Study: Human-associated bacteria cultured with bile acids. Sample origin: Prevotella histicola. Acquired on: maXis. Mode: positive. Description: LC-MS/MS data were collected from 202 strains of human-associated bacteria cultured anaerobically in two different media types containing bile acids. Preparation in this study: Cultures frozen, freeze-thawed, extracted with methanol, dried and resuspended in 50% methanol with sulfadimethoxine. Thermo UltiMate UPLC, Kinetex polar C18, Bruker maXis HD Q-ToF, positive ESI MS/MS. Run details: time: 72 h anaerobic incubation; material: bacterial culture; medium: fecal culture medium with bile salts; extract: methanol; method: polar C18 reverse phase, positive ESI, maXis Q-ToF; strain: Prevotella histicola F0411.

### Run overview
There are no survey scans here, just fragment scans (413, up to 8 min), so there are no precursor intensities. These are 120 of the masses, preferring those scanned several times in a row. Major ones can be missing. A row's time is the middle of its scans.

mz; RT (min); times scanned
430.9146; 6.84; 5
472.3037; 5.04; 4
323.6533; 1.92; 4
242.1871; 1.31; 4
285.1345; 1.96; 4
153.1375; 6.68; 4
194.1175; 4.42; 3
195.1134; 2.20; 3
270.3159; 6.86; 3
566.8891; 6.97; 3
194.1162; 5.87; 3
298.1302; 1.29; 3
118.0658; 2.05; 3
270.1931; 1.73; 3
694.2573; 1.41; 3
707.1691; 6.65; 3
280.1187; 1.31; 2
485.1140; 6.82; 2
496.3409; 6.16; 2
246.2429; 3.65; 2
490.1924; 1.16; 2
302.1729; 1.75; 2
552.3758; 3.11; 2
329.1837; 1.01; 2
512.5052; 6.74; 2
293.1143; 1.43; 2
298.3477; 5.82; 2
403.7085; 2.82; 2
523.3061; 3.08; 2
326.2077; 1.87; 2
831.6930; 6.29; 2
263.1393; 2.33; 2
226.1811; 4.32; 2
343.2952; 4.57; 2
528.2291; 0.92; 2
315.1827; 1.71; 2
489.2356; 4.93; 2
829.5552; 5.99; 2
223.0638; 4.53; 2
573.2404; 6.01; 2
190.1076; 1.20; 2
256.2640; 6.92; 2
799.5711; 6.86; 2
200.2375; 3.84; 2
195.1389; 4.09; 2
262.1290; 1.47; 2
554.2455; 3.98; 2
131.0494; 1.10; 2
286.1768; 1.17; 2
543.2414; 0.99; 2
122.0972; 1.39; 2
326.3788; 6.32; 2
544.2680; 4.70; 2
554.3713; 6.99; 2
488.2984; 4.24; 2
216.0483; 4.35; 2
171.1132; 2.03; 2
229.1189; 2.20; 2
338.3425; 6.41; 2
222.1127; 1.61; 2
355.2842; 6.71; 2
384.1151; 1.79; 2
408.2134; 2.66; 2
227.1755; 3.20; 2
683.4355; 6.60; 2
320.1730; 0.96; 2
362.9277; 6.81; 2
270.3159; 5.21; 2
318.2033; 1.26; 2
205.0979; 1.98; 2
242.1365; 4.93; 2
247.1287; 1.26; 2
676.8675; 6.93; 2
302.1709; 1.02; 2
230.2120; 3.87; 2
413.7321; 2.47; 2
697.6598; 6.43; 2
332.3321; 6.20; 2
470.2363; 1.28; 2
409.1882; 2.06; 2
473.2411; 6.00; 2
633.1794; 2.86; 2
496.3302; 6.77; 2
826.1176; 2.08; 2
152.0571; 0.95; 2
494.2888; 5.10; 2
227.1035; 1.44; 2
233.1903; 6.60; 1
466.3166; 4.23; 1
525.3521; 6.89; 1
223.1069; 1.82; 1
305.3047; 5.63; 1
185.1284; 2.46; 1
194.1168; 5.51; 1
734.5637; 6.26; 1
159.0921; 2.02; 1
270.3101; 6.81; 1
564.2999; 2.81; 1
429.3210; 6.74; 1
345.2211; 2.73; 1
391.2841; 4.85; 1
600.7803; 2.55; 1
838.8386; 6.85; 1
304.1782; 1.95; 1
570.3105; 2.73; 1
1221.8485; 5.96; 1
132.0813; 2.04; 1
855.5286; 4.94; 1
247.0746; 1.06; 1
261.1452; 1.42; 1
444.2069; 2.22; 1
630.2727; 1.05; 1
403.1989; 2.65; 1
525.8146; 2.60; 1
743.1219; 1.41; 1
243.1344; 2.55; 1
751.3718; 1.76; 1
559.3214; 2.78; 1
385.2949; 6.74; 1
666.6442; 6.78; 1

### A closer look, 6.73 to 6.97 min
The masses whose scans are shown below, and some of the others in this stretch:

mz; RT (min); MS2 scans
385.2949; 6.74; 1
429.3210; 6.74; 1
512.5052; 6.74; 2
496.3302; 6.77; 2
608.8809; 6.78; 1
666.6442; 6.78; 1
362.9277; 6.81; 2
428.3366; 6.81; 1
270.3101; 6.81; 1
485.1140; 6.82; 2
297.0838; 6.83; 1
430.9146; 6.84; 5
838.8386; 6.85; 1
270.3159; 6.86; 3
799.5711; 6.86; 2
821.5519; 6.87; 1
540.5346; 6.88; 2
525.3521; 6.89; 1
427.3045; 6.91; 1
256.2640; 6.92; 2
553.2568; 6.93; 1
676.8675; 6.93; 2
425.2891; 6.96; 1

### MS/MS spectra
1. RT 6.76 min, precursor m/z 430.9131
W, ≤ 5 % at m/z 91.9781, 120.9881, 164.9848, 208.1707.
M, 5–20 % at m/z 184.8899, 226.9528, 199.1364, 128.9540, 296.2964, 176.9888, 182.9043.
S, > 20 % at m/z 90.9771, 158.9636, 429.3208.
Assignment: Reads as salt cluster ion.

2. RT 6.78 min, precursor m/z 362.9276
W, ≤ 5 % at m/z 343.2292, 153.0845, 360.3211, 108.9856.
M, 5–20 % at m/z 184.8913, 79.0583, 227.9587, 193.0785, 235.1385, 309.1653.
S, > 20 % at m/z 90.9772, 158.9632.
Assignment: Reads as salt cluster ion.

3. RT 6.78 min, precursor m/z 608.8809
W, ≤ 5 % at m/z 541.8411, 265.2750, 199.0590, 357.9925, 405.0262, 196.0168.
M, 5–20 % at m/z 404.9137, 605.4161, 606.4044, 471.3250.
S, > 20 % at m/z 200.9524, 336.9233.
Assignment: Reads as inorganic or metal-containing ion. This scan alone may not settle the call.

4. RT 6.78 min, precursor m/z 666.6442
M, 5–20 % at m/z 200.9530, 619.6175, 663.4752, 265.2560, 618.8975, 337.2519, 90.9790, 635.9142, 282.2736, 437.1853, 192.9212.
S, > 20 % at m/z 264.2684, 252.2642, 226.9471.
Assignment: Tentatively the lipid Cer 42:1;O3 (C42H83NO4, [M+H]+). Much of the strong signal is not assigned to this ion.

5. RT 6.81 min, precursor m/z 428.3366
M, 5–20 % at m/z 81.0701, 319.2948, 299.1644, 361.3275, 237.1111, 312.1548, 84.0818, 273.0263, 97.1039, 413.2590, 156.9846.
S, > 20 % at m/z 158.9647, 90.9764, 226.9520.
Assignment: Low-mass fragments fit 84.0818 C5H10N+, 81.0701 C6H9+.

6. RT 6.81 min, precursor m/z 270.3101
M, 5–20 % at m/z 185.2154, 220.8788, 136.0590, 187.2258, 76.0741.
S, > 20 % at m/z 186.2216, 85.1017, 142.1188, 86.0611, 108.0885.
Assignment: Unassigned.

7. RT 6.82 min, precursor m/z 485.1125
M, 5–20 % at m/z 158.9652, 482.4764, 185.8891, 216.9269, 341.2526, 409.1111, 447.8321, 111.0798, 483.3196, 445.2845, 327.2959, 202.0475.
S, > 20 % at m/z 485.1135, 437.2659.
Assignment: Ion formula C23H21F3N2NaO3S+; adduct and structure open. Another ion of the same compound would help confirm this.

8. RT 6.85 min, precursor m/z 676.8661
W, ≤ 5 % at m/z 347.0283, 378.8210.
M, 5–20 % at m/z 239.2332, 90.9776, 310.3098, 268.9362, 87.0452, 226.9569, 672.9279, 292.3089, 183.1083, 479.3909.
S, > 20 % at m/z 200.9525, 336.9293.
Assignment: Reads as inorganic or metal-containing ion. This scan alone may not settle the call.

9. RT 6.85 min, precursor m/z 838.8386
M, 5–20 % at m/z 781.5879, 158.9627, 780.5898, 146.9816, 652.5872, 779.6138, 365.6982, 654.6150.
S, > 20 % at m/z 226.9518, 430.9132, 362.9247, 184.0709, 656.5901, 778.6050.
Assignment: Reads as salt cluster ion. This scan alone may not settle the call.

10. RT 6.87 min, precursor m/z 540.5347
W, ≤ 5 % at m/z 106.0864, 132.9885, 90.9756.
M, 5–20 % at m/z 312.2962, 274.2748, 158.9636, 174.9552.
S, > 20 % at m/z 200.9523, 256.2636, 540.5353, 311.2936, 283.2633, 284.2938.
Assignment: Best ion formula, uncertain: C34H70NO3+. This scan alone may not settle the call.
Fragment ions: 540.5353: C34H70NO3+ (precursor); 311.2936: C20H39O2+; 284.2938: C18H38NO+; 283.2633: C18H35O2+; 274.2748: C16H36NO2+; 256.2636: C16H34NO+; 106.0864: C4H12NO2+

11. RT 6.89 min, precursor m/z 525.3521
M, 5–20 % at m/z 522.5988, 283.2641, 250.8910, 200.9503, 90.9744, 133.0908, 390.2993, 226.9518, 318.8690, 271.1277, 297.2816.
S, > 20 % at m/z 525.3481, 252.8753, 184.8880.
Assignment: Unassigned.

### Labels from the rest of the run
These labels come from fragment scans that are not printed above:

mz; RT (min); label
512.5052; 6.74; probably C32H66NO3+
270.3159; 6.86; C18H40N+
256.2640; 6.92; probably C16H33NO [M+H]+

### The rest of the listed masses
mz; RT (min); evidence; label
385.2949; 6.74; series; probably an ethoxylated polymer, in a series with steps of C2H4O
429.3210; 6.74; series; probably an ethoxylated polymer, in a series with steps of C2H4O
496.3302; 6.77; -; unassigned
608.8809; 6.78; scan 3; probably an inorganic or metal-containing ion
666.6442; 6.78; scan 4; tentatively Cer 42:1;O3, C42H83NO4 [M+H]+ (the spectrum may be mixed)
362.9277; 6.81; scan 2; probably a salt cluster ion
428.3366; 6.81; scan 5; unassigned
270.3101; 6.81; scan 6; unassigned
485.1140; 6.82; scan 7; probably C23H21F3N2NaO3S+
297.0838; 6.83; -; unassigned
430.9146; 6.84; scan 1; probably a salt cluster ion
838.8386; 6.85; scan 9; probably a salt cluster ion
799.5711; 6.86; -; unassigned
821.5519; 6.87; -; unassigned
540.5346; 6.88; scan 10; tentatively C34H70NO3+
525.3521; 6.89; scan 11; unassigned
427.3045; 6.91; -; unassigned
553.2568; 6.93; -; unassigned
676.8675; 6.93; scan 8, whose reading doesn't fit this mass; unassigned
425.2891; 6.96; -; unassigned